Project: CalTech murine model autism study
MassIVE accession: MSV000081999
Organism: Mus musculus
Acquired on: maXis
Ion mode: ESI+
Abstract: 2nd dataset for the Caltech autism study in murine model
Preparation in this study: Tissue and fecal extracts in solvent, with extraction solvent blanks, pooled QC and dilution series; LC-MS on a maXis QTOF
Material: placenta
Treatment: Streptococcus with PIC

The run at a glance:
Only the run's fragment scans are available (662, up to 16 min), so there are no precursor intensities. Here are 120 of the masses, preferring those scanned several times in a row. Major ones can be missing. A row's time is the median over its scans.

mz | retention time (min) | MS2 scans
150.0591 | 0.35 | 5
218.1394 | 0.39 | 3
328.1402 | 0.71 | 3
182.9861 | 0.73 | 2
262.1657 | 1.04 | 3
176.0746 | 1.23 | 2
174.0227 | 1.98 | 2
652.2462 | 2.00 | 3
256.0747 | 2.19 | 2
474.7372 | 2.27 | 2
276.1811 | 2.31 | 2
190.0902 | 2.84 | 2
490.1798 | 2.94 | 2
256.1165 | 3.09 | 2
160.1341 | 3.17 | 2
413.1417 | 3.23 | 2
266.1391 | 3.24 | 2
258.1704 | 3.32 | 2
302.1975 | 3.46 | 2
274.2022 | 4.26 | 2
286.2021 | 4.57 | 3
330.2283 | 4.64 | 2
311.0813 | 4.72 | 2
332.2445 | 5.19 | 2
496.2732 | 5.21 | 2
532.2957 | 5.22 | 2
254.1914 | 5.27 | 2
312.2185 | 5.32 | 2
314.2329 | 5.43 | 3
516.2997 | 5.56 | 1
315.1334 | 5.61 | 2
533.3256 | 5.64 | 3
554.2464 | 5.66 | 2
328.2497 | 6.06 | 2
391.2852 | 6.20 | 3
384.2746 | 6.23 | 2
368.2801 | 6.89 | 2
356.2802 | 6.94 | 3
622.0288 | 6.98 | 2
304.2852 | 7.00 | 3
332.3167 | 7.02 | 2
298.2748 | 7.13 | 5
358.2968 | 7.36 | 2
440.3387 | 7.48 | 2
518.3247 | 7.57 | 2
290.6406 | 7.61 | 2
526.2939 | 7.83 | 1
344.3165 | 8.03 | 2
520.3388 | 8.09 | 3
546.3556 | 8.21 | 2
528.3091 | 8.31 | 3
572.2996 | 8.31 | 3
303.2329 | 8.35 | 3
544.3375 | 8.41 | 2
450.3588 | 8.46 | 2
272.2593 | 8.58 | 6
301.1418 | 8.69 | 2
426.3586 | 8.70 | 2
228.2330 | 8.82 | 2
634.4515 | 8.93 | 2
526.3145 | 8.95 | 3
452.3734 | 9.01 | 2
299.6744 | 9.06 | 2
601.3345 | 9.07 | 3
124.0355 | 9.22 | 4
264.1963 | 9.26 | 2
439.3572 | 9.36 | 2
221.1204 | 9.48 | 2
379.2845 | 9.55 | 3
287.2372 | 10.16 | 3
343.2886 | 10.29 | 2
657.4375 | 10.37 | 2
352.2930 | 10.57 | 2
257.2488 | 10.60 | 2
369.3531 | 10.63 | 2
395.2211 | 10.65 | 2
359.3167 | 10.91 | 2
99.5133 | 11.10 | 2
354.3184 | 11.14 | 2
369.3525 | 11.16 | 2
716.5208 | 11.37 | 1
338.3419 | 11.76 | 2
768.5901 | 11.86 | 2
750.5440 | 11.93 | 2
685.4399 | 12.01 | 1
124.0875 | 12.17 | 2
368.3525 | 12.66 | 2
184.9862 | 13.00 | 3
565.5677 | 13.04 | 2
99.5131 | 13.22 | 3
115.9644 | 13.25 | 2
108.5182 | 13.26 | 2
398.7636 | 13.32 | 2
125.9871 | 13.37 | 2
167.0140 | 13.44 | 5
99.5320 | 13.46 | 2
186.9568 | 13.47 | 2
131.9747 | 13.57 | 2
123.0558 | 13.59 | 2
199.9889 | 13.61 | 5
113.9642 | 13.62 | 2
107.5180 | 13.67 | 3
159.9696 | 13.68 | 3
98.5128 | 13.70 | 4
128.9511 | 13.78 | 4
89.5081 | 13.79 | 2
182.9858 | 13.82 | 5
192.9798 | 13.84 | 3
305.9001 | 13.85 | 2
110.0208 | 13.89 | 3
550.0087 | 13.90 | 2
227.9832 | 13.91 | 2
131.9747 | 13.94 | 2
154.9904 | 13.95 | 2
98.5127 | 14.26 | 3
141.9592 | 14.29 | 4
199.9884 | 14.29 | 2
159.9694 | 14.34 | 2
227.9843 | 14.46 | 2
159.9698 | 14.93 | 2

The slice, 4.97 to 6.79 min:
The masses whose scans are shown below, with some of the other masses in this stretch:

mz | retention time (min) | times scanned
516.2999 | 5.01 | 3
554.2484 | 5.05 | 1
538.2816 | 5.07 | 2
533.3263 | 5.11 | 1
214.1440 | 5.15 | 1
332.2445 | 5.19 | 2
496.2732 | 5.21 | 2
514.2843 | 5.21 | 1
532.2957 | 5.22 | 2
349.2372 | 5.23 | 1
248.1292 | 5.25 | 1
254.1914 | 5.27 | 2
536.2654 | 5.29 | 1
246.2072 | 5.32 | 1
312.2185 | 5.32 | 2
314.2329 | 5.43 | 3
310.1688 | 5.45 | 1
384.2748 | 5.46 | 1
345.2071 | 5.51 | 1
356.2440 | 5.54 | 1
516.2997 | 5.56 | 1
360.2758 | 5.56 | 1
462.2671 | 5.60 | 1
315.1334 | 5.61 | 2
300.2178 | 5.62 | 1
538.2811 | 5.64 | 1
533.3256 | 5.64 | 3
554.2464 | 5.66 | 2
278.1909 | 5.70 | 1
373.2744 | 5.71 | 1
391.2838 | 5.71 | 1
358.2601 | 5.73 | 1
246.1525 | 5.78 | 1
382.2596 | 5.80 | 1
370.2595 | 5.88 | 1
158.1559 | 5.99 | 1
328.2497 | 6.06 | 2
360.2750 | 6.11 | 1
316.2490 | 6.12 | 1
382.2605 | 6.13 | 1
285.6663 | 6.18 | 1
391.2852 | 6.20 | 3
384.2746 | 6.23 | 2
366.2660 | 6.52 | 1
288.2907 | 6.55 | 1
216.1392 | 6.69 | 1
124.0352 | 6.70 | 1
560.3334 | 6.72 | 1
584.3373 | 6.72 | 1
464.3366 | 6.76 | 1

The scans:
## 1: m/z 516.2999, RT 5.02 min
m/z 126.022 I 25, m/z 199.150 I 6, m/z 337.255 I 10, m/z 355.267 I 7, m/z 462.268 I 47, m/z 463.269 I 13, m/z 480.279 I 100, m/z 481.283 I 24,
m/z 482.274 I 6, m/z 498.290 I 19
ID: C26H45NO7S, [M+H]+: taurohyocholic acid or an isomer (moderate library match). CC(CCC(=O)NCCS(=O)(=O)O)C1CCC2C3C(O)C(O)C4CC(O)CCC4(C)C3CCC12C.
Peaks:
- 498.290 C26H44NO6S+
- 480.279 C26H42NO5S+
- 462.268 C26H40NO4S+
- 355.267 C21H39O2S+
- 126.022 C2H8NO3S+

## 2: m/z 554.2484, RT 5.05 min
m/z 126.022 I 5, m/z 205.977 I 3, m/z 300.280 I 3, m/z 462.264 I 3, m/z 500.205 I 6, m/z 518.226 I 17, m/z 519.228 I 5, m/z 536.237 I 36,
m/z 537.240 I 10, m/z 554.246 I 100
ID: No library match. Candidate ion formulas, none certain: C27H37N3NaO8+ 0.42. Precursor loses H2O to 536.237.

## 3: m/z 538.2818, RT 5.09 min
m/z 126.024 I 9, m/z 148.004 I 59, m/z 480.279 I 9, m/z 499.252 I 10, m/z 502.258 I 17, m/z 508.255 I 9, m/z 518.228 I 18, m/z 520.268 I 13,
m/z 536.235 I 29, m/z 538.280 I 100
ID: Comes out with scan 1, and together they fit one molecule, C26H45NO7S, as [M+H]+ there and [M+Na]+ here. So this ion is probably C26H45NNaO7S+.

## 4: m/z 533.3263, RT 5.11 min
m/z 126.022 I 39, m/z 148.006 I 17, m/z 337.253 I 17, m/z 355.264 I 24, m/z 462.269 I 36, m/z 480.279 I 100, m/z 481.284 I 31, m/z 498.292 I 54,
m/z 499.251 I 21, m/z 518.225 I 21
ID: [M+NH4]+ of C26H45NO7S; a weak lead is taurohyocholic acid, CC(CCC(=O)NCCS(=O)(=O)O)C1CCC2C3C(O)C(O)C4CC(O)CCC4(C)C3CCC12C or something close to it. (p = 0.56). Likely class: Steroids and steroid derivatives.
Peaks:
- 498.292 C26H44NO6S+
- 480.279 C26H42NO5S+
- 462.269 C26H40NO4S+
- 355.264 C24H35O2+
- 148.006 C4H6NO3S+
- 126.022 C2H8NO3S+
Candidates for C26H45NO7S [M+NH4]+, with the chance of each:
- taurohyocholic acid, CC(CCC(=O)NCCS(=O)(=O)O)C1CCC2C3C(O)C(O)C4CC(O)CCC4(C)C3CCC12C 12%
- other 88%

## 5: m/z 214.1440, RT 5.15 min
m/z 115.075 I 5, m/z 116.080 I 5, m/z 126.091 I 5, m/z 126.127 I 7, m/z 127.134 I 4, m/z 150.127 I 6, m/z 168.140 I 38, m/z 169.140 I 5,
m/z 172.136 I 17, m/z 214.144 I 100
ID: Likely formula C11H19NO3 ([M+H]+, ion C11H20NO3+). A better scan would help confirm this. (p = 0.78).
Peaks:
- 214.144 C11H20NO3+ precursor
- 168.140 C10H18NO+
- 126.127 C8H16N+
- 115.075 C6H11O2+

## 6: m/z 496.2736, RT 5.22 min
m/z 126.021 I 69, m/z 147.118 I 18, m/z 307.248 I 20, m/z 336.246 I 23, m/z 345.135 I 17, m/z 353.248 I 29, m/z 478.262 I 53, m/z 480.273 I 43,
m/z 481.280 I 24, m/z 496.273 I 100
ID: Best ion formula, uncertain: C26H42NO6S+.

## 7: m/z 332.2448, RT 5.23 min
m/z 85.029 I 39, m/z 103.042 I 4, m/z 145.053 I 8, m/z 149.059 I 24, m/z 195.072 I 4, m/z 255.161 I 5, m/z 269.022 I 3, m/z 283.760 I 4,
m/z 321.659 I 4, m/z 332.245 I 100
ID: Best ion formula, uncertain: C17H34NO5+. A better scan would help confirm this. (p = 0.83).
Peaks:
- 332.245 C17H34NO5+ precursor
- 255.161 C14H23O4+
- 149.059 C9H9O2+
- 85.029 C4H5O2+

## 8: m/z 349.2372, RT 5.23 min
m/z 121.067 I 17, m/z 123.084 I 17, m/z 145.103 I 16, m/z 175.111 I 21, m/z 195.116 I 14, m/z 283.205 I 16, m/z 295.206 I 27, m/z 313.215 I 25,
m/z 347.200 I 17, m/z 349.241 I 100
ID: Best ion formula, uncertain: C21H33O4+.

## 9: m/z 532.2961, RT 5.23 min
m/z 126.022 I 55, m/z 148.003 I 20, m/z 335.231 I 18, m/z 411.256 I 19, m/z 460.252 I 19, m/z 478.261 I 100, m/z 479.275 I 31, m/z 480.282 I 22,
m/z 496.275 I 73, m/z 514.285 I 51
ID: Best ion formula, uncertain: C26H46NO8S+. (p = 0.80).
Peaks:
- 514.285 C26H44NO7S+
- 496.275 C26H42NO6S+
- 460.252 C26H38NO4S+
- 411.256 C23H39O4S+
- 126.022 C2H8NO3S+
Candidates for C26H45NO8S [M+H]+, with the chance of each:
- CCC12CCC(O)CC1C(O)C(O)C1C3CCC(C(C)CCC(=O)NCCS(=O)(=O)O)C3C(O)CC12 19%
- CC(CCC(=O)NCCS(=O)(=O)O)C1CCC2C3C(O)CC4C(O)C(O)CCC4(C)C3CC(O)C12C 14%
- CC(CCC(=O)NCCS(=O)(=O)O)C1CCC2(O)C3C(O)CC4CC(O)CC(O)C4(C)C3CCC12C 7%
- CC(CCC(=O)NCCS(=O)(=O)O)C1CCC2C3C(O)C(O)C4CC(O)CCC4(C)C3CC(O)C12C (in silico) 4%
- other 56%

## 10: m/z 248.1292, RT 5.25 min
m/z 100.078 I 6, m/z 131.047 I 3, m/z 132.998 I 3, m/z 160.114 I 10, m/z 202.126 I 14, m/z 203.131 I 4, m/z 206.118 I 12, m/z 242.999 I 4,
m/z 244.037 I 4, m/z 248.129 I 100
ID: Best ion formula, uncertain: C14H18NO3+.

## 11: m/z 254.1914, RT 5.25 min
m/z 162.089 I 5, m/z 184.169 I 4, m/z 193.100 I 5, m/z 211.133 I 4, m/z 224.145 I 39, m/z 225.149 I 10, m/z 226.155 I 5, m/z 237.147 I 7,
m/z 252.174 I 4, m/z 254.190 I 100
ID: Best ion formula, uncertain: C18H24N+.

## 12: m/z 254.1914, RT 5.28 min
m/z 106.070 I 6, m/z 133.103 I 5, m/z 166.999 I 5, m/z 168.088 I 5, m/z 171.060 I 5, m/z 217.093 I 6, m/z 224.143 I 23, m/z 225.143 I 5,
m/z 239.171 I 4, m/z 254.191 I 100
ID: Ion formula C18H24N+; adduct and structure open. A better scan would help confirm this.

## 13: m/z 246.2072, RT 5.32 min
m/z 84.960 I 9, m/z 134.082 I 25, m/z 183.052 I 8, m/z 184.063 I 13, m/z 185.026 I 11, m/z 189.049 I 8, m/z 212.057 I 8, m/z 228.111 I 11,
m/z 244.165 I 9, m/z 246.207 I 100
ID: Best ion formula, uncertain: C13H28NO3+. A better scan would help confirm this.

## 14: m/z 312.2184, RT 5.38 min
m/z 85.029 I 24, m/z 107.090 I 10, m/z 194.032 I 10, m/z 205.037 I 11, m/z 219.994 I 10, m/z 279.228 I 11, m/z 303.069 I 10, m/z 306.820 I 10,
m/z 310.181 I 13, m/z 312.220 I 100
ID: Best ion formula, uncertain: C17H30NO4+. A better scan would help confirm this.

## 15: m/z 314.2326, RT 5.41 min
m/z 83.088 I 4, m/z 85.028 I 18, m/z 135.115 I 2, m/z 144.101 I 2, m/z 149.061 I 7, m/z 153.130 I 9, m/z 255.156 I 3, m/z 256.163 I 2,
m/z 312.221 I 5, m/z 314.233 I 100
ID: Ion formula C17H32NO4+; adduct and structure open.

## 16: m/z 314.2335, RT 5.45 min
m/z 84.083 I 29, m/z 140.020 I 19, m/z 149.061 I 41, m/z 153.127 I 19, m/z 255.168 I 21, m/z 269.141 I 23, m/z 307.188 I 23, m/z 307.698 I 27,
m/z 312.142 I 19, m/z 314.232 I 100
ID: Best ion formula, uncertain: C17H32NO4+. A better scan would help confirm this. Much of the strong signal is not assigned to this ion.

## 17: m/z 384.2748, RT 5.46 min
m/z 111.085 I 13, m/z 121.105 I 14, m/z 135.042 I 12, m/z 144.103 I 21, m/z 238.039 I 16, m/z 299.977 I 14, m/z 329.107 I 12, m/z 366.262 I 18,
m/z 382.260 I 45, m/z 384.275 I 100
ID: Best ion formula, uncertain: C21H38NO5+.

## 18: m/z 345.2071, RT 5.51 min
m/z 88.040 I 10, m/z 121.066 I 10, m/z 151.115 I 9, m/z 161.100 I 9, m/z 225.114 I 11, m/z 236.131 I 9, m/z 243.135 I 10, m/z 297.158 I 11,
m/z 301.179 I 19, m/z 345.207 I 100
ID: Best ion formula, uncertain: C21H29O4+.

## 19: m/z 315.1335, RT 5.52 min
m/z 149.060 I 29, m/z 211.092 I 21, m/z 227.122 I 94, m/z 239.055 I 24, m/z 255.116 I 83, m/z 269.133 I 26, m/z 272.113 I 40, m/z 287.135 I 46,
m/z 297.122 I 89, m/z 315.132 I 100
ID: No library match. Formula: undetermined. Precursor loses H2O to 297.122.

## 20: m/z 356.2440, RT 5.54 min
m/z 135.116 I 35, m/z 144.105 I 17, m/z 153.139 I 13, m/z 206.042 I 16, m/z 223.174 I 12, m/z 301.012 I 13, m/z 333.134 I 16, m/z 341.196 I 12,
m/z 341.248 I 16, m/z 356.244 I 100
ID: Best ion formula, uncertain: C19H34NO5+. A better scan would help confirm this.

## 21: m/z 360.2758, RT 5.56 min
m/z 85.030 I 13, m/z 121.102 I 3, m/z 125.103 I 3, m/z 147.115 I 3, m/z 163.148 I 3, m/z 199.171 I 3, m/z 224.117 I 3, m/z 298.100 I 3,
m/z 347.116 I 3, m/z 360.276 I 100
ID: Best ion formula, uncertain: C19H38NO5+.

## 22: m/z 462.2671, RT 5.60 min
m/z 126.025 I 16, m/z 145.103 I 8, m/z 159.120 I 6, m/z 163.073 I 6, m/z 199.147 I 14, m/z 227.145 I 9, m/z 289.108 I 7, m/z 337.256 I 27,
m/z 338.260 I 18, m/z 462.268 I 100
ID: Best ion formula, uncertain: C26H40NO4S+.

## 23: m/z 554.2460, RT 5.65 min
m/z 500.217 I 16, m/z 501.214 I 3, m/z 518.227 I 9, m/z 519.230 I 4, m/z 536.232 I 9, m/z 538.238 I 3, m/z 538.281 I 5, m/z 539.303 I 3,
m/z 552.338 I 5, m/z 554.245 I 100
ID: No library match. Formula: undetermined. Precursor loses 2 H2O to 518.227, 3 H2O to 500.217.

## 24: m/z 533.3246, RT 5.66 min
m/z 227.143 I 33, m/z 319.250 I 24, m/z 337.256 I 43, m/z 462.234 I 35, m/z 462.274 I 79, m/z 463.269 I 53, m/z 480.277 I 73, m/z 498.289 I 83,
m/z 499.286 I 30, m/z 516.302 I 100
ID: Best ion formula, uncertain: C26H49N2O7S+. A better scan would help confirm this.

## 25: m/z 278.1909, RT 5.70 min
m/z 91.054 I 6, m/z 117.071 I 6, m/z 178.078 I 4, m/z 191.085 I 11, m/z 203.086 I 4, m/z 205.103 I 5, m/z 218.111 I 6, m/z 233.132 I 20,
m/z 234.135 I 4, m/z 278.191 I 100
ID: Ion formula C20H24N+; adduct and structure open. A better scan would help confirm this. (p = 0.96).
Peaks:
- 278.191 C20H24N+ precursor
- 233.132 C18H17+
- 218.111 C17H14+•
- 191.085 C15H11+
- 178.078 C14H10+•
- 117.071 C9H9+
- 91.054 C7H7+

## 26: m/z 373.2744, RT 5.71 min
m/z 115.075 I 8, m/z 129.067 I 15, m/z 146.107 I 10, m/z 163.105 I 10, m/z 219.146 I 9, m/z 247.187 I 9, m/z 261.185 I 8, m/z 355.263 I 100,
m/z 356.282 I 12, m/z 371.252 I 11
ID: Likely formula C24H36O3 ([M+H]+, ion C24H37O3+). (p = 0.77).
Peaks:
- 355.263 C24H35O2+
- 261.185 C17H25O2+
Candidates, with the chance of each:
- Muricholic acid, CC(CCC(=O)O)C1CCC2C3C(O)C(O)C4CC(O)CCC4(C)C3CCC12C as [M+H-2H2O]+ 10%
- 3beta,7beta-Dihydroxychol-5-en-24-oic Acid, CC(CCC(=O)O)C1CCC2C3C(O)C=C4CC(O)CCC4(C)C3CCC12C as [M+H-H2O]+ 3%
- other 87%

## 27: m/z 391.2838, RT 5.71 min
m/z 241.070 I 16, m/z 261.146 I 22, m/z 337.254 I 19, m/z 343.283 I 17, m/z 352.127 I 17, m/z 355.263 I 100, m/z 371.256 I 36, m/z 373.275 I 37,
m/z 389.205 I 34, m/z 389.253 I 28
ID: Best ion formula, uncertain: C24H39O4+.

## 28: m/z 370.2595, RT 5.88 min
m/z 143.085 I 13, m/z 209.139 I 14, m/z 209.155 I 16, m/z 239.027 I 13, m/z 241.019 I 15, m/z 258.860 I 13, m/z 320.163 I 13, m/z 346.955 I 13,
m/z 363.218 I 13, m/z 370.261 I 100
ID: Ion formula C20H36NO5+; adduct and structure open. Much of the strong signal is not assigned to this ion.

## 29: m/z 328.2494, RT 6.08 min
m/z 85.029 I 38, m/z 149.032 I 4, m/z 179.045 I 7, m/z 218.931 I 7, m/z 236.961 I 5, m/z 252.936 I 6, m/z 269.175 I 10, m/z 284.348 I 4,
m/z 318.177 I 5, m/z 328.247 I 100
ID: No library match. Candidate ion formulas, none certain: C18H34NO4+ 0.10. Precursor loses C3H9N to 269.175. Small ions: 85.029 C4H5O2+.

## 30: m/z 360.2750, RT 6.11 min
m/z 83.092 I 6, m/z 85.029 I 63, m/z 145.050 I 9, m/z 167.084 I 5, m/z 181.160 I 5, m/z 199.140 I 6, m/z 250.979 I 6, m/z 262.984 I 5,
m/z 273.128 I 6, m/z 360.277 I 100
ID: Best ion formula, uncertain: C19H38NO5+. (p = 0.81). Likely class: Fatty Acyls.
Peaks:
- 360.277 C19H38NO5+ precursor
- 181.160 C12H21O+
- 145.050 C6H9O4+
- 85.029 C4H5O2+

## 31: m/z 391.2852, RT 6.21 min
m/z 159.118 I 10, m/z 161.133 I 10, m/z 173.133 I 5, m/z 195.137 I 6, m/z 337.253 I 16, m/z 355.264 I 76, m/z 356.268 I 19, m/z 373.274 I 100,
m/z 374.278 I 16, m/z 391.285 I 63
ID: Ion formula C24H39O4+; adduct and structure open. (p = 1.00). Likely class: Steroids and steroid derivatives.
Peaks:
- 391.285 C24H39O4+ precursor
- 373.274 C24H37O3+
- 355.264 C24H35O2+
- 337.253 C24H33O+
- 173.133 C13H17+
- 161.133 C12H17+
- 159.118 C12H15+
Candidates, with the chance of each:
- 3beta-Hydroxy-11-oxo-5beta-cholan-24-oic Acid, CC(CCC(=O)O)C1CCC2C3CCC4CC(O)CCC4(C)C3C(=O)CC12C as [M+H]+ 6%
- cholic acid, CC(CCC(=O)O)C1CCC2C3C(O)CC4CC(O)CCC4(C)C3CC(O)C12C as [M+H-H2O]+ 4%
- 3a,7k-chenodeoxy-cholic-acid, CC(CCC(=O)O)C1CCC2C3C(=O)CC4CC(O)CCC4(C)C3CCC12C as [M+H]+ 4%
- other 86%

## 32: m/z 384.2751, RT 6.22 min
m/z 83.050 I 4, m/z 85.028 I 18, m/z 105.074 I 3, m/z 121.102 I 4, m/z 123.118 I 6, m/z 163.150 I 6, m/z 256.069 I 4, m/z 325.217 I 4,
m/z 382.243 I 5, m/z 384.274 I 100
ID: Best ion formula, uncertain: C21H38NO5+.

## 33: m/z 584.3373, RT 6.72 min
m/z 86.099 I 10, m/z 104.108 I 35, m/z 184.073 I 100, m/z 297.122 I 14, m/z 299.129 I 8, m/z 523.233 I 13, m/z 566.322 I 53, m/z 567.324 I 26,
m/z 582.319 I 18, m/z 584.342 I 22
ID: A weak lead: PC 22:5, C30H50NO8P, [M+H]+. (p = 0.59).
Peaks:
- 584.342 C30H51NO8P+ precursor
- 299.129 C18H19O4+
- 184.073 C5H15NO4P+
- 104.108 C5H14NO+

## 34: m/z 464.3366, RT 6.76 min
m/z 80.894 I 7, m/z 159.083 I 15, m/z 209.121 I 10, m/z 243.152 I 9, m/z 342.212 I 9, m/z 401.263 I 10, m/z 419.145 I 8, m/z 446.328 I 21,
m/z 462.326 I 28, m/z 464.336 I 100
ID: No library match. Formula: undetermined. Precursor loses H2O to 446.328.

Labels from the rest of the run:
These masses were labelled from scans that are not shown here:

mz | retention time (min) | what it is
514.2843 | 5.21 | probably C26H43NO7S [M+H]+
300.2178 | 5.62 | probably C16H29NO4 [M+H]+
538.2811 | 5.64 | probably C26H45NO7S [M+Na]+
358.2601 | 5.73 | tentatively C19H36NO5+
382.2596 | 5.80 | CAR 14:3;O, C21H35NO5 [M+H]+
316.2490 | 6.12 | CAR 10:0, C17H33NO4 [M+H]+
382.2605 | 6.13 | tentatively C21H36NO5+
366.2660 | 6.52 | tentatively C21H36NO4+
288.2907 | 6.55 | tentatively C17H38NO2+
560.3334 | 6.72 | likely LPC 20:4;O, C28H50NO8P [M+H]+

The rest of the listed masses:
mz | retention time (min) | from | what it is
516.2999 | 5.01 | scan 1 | tentatively taurohyocholic acid or an isomer, C26H45NO7S [M+H]+
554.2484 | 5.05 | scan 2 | unlabelled
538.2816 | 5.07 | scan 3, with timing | probably [M+Na]+ of the molecule that gives 516.2999 (tentatively taurohyocholic acid or an isomer)
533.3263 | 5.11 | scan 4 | tentatively taurohyocholic acid or an isomer, C26H45NO7S [M+NH4]+
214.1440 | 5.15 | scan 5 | probably C11H19NO3 [M+H]+
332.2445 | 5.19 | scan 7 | tentatively C17H34NO5+
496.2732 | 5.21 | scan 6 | tentatively C26H42NO6S+
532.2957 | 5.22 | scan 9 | tentatively C26H46NO8S+
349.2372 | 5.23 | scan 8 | tentatively C21H33O4+
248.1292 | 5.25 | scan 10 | tentatively C14H18NO3+
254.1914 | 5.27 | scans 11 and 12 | tentatively C18H24N+
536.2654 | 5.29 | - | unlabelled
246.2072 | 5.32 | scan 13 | tentatively C13H28NO3+
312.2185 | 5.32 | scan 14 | tentatively C17H30NO4+
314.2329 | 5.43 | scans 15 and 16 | probably C17H32NO4+
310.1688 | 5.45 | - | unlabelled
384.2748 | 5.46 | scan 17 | tentatively C21H38NO5+
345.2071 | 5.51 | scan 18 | tentatively C21H29O4+
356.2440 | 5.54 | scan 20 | tentatively C19H34NO5+
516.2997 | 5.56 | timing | probably [M+H]+ of the molecule that gives 538.2811 (C26H45NO7S)
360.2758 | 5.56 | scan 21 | tentatively C19H38NO5+
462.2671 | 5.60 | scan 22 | tentatively C26H40NO4S+
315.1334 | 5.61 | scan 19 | unlabelled
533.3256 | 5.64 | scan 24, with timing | probably [M+NH4]+ of the molecule that gives 538.2811 (C26H45NO7S)
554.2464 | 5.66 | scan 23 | unlabelled
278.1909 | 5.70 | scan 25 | probably C20H24N+
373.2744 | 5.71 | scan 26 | probably C24H36O3 [M+H]+
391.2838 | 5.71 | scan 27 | tentatively C24H39O4+
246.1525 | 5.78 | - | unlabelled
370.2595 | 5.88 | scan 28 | probably C20H36NO5+ (the spectrum may be mixed)
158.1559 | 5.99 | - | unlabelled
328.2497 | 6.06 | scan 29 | unlabelled
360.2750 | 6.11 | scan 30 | tentatively C19H38NO5+
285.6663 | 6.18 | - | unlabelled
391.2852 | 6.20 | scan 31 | C24H39O4+
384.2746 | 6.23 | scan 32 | tentatively C21H38NO5+
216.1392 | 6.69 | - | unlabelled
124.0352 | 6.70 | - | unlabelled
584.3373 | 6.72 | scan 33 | tentatively PC 22:5, C30H50NO8P [M+H]+
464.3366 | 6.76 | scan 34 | unlabelled

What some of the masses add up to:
- At 5.01 min, 2 masses probably come from one molecule, tentatively taurohyocholic acid or an isomer (C26H45NO7S): 516.2999 [M+H]+ and 538.2816 [M+Na]+.
- At 5.64 min, 3 masses probably come from one molecule, C26H45NO7S: 538.2811 [M+Na]+, 516.2997 [M+H]+ and 533.3256 [M+NH4]+.